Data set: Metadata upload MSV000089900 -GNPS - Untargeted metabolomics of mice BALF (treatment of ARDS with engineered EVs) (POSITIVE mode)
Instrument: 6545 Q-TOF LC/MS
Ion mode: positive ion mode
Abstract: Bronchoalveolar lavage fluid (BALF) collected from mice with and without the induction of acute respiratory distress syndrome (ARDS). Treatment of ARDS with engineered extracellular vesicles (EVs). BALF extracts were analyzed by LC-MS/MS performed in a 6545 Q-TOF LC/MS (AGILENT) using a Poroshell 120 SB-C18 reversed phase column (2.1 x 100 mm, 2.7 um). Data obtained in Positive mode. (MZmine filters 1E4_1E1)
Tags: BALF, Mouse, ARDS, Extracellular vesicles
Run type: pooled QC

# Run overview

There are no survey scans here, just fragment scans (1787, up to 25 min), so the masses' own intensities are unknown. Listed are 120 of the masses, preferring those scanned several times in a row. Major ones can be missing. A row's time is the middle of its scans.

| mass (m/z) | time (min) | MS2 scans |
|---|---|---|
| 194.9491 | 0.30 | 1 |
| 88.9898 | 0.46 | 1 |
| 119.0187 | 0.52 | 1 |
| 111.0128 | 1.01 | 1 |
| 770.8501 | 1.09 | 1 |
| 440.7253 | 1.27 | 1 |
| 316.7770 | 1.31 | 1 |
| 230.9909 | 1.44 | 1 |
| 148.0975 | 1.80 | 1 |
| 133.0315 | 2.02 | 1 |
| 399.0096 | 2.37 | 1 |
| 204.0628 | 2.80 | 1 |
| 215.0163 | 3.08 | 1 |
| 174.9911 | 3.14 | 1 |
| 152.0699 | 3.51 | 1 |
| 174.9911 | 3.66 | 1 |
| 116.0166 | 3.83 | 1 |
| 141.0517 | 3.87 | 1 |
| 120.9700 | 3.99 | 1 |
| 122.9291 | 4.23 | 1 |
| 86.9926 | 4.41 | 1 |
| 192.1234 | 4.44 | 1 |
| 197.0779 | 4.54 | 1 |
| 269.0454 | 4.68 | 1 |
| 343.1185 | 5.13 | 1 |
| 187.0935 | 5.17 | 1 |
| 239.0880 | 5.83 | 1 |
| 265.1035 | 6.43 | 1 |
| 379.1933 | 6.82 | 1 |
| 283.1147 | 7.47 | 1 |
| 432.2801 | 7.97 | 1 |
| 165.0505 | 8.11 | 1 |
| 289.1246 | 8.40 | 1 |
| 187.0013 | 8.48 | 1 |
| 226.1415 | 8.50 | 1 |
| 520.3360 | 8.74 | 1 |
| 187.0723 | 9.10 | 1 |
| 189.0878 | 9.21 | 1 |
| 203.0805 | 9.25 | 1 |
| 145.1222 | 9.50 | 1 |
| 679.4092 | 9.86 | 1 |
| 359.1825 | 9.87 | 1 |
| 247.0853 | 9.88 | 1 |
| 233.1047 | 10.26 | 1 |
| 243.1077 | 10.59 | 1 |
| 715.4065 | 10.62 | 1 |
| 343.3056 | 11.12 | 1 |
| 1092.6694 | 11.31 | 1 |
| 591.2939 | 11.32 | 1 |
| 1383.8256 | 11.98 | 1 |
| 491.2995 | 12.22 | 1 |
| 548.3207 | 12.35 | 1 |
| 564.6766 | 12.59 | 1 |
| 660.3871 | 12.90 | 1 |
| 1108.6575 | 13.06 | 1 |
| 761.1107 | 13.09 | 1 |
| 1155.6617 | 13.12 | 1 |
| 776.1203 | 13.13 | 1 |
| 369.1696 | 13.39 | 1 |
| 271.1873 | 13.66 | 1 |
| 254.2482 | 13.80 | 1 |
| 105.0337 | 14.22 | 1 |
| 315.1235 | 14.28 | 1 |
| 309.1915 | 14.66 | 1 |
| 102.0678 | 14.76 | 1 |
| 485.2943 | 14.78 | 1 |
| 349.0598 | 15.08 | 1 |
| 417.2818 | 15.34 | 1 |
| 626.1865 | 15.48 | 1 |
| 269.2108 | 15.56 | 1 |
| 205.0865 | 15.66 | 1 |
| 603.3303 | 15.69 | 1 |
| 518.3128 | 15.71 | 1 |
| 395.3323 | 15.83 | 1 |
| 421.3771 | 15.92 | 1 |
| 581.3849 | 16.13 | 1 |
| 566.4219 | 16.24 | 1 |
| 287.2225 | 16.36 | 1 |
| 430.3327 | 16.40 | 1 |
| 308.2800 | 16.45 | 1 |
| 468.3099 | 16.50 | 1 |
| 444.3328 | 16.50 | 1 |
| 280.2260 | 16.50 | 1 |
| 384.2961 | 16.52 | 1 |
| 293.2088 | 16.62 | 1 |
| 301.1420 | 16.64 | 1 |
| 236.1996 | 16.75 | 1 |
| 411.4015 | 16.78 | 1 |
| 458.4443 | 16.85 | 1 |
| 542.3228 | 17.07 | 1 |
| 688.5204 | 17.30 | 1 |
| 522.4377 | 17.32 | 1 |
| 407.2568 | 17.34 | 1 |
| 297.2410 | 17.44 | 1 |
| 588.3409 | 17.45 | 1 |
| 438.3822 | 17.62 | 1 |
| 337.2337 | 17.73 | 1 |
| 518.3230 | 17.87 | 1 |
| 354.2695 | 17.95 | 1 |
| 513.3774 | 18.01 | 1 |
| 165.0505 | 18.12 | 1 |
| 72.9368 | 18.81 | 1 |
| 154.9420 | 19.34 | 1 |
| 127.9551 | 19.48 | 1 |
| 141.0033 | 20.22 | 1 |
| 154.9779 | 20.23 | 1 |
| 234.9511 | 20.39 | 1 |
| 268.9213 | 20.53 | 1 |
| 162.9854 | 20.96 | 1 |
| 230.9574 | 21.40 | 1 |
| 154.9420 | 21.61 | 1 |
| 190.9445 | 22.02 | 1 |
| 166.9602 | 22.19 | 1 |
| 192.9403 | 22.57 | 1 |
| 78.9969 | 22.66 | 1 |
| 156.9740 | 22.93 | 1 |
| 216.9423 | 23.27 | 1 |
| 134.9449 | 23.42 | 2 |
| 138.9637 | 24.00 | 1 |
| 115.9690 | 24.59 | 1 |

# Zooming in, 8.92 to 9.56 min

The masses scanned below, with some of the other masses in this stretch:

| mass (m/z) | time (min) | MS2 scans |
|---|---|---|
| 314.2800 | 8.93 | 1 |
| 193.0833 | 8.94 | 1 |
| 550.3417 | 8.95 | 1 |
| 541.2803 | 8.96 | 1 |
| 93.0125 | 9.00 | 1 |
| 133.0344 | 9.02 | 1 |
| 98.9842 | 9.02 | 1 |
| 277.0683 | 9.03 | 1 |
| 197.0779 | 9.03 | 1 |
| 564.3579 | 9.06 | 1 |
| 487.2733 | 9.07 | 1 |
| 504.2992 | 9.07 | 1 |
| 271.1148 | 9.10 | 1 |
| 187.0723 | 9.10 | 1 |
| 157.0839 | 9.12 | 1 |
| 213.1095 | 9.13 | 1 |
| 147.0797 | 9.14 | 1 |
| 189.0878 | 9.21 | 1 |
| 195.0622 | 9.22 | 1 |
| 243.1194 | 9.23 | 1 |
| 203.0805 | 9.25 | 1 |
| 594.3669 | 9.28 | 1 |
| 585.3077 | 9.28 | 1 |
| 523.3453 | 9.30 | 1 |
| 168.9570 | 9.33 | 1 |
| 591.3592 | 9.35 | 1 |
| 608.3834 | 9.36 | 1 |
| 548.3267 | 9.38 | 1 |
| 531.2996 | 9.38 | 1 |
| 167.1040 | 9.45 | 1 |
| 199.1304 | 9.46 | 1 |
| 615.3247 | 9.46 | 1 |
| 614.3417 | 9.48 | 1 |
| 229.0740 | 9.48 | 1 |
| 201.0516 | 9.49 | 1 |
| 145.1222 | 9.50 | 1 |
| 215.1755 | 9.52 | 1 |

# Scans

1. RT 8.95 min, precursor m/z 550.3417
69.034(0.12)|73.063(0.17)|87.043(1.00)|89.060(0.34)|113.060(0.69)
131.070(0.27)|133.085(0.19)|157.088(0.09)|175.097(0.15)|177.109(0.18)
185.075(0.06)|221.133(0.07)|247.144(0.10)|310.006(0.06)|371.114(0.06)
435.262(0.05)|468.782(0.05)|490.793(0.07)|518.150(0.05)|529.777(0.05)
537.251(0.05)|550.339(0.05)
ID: Best ion formula, uncertain: C23H52NO13+. This scan alone may not settle the call.
Chance of each structure for C23H48O13 [M+NH4]+:
- COC(O)COCCOCCOCCOCCOCCOCCOCCOCCOCCOCCO, p=12%
- OCCOCCOCCOCC(COCCOCCO)(COCCOCCO)COCCOCCO, p=3%
- not listed, p=85%
Peaks:
- 550.339 = C23H52NO13+ precursor
- 221.133 = C17H17+
- 175.097 = C8H15O4+
- 133.085 = C6H13O3+
- 131.070 = C6H11O3+
- 113.060 = C6H9O2+
- 89.060 = C4H9O2+
- 87.043 = C4H7O2+
- 69.034 = C4H5O+

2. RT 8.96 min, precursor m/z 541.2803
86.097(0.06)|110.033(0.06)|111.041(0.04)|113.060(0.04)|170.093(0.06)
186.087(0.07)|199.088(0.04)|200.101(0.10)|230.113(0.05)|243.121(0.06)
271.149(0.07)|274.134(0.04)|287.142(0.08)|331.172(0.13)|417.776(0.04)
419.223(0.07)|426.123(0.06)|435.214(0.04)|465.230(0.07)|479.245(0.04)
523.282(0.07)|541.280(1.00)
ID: Unassigned.

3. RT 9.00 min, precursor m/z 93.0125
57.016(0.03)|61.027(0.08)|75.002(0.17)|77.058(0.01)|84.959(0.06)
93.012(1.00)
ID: Mass differences fit H2O to 75.002.

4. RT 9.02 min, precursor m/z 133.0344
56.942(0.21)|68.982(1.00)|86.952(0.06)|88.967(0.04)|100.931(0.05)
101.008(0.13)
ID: Reads as magnesium adduct ion (MgC3H9O4+).

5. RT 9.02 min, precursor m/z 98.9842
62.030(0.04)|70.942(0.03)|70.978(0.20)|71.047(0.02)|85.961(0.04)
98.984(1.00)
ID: Reads as inorganic or metal-containing ion. This scan alone may not settle the call.

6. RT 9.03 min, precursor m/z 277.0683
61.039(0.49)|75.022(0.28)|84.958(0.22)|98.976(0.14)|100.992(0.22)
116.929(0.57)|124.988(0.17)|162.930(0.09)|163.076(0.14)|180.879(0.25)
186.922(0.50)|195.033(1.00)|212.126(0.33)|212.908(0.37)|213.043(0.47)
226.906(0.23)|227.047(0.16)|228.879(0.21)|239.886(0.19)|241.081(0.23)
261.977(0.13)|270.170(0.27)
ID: Best ion formula, uncertain: C12H14NaO6+. This ion alone may not settle the call. Some main peaks are unassigned, so the spectrum may be mixed.

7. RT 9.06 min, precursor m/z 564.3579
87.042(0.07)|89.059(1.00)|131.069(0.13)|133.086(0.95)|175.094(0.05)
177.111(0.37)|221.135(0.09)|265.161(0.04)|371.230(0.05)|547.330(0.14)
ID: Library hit: dodecaethylene glycol; C24H50O13; [M+NH4]+; OCCOCCOCCOCCOCCOCCOCCOCCOCCOCCOCCOCCO. Isomers are not excluded. (Organic oxygen compounds > Organooxygen compounds).
Peaks:
- 547.330 = C24H51O13+ (NH3 lost)
- 177.111 = C8H17O4+ (piece *CCOCCOCCOCCO)
- 133.086 = C6H13O3+ (piece *CCOCCOCCO)
- 131.069 = C6H11O3+
- 89.059 = C4H9O2+ (piece *CCOCCO)

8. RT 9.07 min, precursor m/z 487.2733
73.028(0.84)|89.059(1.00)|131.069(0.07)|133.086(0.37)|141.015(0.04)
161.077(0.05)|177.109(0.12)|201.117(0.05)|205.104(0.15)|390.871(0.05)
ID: Best ion formula, uncertain: C21H43O12+. This ion alone may not settle the call.
Peaks:
- 133.086 = C6H13O3+
- 131.069 = C6H11O3+
- 89.059 = C4H9O2+
- 73.028 = C3H5O2+

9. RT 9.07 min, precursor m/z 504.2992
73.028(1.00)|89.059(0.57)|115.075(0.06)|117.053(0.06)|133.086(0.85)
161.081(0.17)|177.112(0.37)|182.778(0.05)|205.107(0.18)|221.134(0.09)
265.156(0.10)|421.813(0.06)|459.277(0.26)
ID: C21H46NO12+; most likely C21H42O12 as [M+NH4]+. No structure assigned. Class: Carboxylic acids and derivatives.
Peaks:
- 459.277 = C20H43O11+ (CH3NO lost)
- 265.156 = C19H21O+
- 205.107 = C9H17O5+
- 177.112 = C8H17O4+
- 161.081 = C7H13O4+
- 133.086 = C6H13O3+
- 115.075 = C6H11O2+
- 89.059 = C4H9O2+
- 73.028 = C3H5O2+

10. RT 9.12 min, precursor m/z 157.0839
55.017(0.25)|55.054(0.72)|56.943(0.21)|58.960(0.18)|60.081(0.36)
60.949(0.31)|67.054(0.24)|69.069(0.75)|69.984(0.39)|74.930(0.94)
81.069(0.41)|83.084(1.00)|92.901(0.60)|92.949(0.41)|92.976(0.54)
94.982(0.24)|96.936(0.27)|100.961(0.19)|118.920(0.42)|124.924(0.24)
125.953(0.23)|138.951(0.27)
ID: Unknown.

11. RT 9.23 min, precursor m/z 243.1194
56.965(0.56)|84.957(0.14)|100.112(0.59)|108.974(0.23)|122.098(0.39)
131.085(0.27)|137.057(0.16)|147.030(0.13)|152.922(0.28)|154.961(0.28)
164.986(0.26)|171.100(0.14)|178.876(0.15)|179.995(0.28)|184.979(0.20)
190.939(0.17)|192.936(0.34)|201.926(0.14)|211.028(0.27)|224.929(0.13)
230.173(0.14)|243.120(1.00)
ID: No annotation.

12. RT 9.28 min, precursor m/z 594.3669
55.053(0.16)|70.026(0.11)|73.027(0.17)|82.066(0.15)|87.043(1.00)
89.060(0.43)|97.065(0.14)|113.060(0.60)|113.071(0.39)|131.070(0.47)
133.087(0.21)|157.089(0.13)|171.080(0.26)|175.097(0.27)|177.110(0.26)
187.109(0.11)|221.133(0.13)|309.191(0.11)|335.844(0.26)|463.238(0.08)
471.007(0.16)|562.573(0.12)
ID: No annotation.

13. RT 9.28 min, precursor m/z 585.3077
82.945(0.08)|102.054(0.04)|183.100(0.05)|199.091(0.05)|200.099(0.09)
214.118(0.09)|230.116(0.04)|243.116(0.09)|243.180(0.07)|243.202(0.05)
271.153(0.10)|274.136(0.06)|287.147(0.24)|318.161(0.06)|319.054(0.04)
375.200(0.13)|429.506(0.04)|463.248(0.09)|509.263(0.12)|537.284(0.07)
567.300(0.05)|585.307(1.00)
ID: C29H39F2N8O3+ fits the precursor's mass; [M+H]+ of C29H38F2N8O3. Structure not assigned.
Peaks:
- 585.307 = C29H39F2N8O3+ precursor
- 567.300 = C29H37F2N8O2+ (H2O lost)
- 509.263 = C27H34FN6O3+ (C2H5FN2 lost)
- 287.147 = C15H21F2O3+
- 243.202 = C9H23N8+
- 243.180 = C11H23N4O2+
- 214.118 = C9H16N3O3+
- 200.099 = C9H12F2N3+
- 102.054 = C4H8NO2+

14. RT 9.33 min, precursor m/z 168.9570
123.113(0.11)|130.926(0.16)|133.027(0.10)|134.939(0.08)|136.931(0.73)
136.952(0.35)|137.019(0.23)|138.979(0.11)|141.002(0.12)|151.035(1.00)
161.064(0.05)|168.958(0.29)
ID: Reads as inorganic or metal-containing ion. This scan alone may not settle the call.

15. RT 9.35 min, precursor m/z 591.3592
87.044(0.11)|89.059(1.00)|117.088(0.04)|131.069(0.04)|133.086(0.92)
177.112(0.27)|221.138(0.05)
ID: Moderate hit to HO-PEG13-OH, OCCOCCOCCOCCOCCOCCOCCOCCOCCOCCOCCOCCOCCO; C26H54O14 as [M+H]+. The formula is firmer than the structure.
Peaks:
- 221.138 = C10H21O5+
- 177.112 = C8H17O4+
- 133.086 = C6H13O3+
- 131.069 = C6H11O3+
- 89.059 = C4H9O2+
- 87.044 = C4H7O2+

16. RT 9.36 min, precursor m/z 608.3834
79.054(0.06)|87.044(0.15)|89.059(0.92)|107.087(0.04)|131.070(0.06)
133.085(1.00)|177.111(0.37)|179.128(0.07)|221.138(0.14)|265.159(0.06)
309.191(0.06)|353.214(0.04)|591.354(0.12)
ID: Comes out with scan 15, and together they fit one molecule, C26H54O14, as [M+H]+ there and [M+NH4]+ here. Tentative: HO-PEG13-OH (C26H54O14, [M+NH4]+), O(CCOCCOCCO)CCOCCOCCOCCOCCOCCOCCOCCOCCOCCO, or a close isomer.
Peaks:
- 591.354 = C26H55O14+ (NH3 lost)
- 309.191 = C14H29O7+
- 221.138 = C10H21O5+
- 179.128 = C8H19O4+
- 177.111 = C8H17O4+
- 133.085 = C6H13O3+
- 89.059 = C4H9O2+
- 87.044 = C4H7O2+

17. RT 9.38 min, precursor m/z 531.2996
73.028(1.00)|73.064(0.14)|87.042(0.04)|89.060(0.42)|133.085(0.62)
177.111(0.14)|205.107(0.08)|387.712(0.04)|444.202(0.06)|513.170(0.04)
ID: Best ion formula, uncertain: C23H47O13+.
Chance of each structure for C23H46O13 [M+H]+:
- O=C(O)CCOCCOCCOCCOCCOCCOCCOCCOCCOCCOCCO, p=11%
- O=COCCOCCOCCOCCOCCOCCOCCOCCOCCOCCOCCO (in silico), p=7%
- COC(=O)COCCOCCOCCOCCOCCOCCOCCOCCOCCOCCO, p=6%
- not listed, p=76%
Peaks:
- 205.107 = C9H17O5+
- 177.111 = C8H17O4+
- 133.085 = C6H13O3+
- 89.060 = C4H9O2+
- 73.064 = C4H9O+
- 73.028 = C3H5O2+

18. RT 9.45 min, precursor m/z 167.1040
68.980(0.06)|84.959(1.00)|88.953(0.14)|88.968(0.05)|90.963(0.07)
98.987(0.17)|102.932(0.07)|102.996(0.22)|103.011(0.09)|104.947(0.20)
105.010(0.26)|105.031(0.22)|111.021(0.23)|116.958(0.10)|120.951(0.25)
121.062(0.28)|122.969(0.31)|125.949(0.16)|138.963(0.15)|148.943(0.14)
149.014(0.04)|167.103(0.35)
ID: Composition C8H16NaO2+; not identified further. This ion alone may not settle the call. Some main peaks are unassigned, so the spectrum may be mixed.

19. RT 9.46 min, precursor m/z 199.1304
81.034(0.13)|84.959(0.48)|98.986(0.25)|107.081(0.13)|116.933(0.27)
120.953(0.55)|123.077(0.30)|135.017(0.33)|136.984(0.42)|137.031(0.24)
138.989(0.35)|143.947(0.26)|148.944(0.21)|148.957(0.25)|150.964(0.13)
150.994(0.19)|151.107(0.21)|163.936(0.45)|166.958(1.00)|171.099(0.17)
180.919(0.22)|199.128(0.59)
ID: Mass differences fit C2H4 to 171.099.

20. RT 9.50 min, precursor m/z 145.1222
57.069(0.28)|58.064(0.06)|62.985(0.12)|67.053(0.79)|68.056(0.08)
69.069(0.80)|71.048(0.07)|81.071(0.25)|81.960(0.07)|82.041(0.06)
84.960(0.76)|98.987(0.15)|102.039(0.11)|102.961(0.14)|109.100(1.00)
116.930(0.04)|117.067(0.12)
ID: C8H17O2+; most likely C8H16O2 as [M+H]+. No structure assigned.
Peaks:
- 109.100 = C8H13+ (2 H2O lost)
- 81.071 = C6H9+
- 71.048 = C4H7O+ (C4H10O lost)
- 69.069 = C5H9+ (C3H8O2 lost)
- 67.053 = C5H7+
- 57.069 = C4H9+ (C4H8O2 lost)

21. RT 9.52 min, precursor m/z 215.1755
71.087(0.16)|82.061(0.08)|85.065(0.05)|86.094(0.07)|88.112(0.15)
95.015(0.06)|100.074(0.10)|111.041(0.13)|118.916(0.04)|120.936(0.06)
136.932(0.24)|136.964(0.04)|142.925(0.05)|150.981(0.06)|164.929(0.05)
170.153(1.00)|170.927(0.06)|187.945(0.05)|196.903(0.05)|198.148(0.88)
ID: Best ion formula, uncertain: C11H23N2O2+. This scan alone may not settle the call.
Peaks:
- 198.148 = C11H20NO2+ (NH3 lost)
- 170.153 = C10H20NO+ (CH3NO lost)
- 100.074 = C5H10NO+
- 88.112 = C5H14N+
- 85.065 = C5H9O+

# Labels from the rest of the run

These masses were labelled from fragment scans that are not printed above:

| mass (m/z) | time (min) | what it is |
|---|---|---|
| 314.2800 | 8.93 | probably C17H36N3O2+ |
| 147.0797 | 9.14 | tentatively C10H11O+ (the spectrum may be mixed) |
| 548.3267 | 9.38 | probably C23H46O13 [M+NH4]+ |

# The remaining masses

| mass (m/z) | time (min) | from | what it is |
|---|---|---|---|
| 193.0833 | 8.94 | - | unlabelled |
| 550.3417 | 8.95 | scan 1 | tentatively C23H52NO13+ |
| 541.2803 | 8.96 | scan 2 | unlabelled |
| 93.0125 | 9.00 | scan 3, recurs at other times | unlabelled (perhaps background, or a peak's tail) |
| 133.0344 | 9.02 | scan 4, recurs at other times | probably a magnesium adduct ion (perhaps background, or a peak's tail) |
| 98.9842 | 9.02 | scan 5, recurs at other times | probably an inorganic or metal-containing ion (perhaps background, or a peak's tail) |
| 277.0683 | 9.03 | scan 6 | tentatively C12H14NaO6+ (the spectrum may be mixed) |
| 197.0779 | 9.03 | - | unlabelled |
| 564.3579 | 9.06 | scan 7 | putatively dodecaethylene glycol, C24H50O13 [M+NH4]+, usually a lab contaminant |
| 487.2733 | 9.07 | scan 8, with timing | probably [M+H]+ of the molecule that gives 504.2992 (C21H42O12) |
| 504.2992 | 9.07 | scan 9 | probably C21H42O12 [M+NH4]+ |
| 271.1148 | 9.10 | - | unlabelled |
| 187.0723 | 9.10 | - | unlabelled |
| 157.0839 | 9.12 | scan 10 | unlabelled |
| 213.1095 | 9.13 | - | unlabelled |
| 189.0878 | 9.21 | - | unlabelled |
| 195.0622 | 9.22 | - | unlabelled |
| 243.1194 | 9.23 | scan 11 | unlabelled |
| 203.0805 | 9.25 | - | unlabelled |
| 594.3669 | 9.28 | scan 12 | unlabelled |
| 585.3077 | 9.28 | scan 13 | probably C29H38F2N8O3 [M+H]+ |
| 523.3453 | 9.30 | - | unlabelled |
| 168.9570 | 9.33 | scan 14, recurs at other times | probably an inorganic or metal-containing ion (perhaps background, or a peak's tail) |
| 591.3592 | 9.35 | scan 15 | tentatively HO-PEG13-OH or an isomer, C26H54O14 [M+H]+, usually a lab contaminant |
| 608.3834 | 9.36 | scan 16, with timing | probably [M+NH4]+ of the molecule that gives 591.3592 (tentatively HO-PEG13-OH or an isomer), usually a lab contaminant |
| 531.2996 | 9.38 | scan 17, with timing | probably [M+H]+ of the molecule that gives 548.3267 (C23H46O13) |
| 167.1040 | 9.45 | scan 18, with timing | probably [M+Na]+ of the molecule that gives 145.1222 (C8H16O2) |
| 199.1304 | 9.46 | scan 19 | unlabelled |
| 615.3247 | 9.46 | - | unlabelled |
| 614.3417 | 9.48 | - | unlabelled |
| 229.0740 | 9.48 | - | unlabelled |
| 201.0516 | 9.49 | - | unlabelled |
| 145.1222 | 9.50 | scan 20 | probably C8H16O2 [M+H]+ |
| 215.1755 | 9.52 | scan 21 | tentatively C11H23N2O2+ |

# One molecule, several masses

- At 9.07 min, 2 masses probably come from one molecule, C21H42O12: 504.2992 [M+NH4]+ and 487.2733 [M+H]+.
- At 9.35 min, 2 masses probably come from one molecule, tentatively HO-PEG13-OH or an isomer (C26H54O14), usually a lab contaminant: 591.3592 [M+H]+ and 608.3834 [M+NH4]+.
- At 9.38 min, 2 masses probably come from one molecule, C23H46O13: 548.3267 [M+NH4]+ and 531.2996 [M+H]+.
- At 9.50 min, 2 masses probably come from one molecule, C8H16O2: 145.1222 [M+H]+ and 167.1040 [M+Na]+.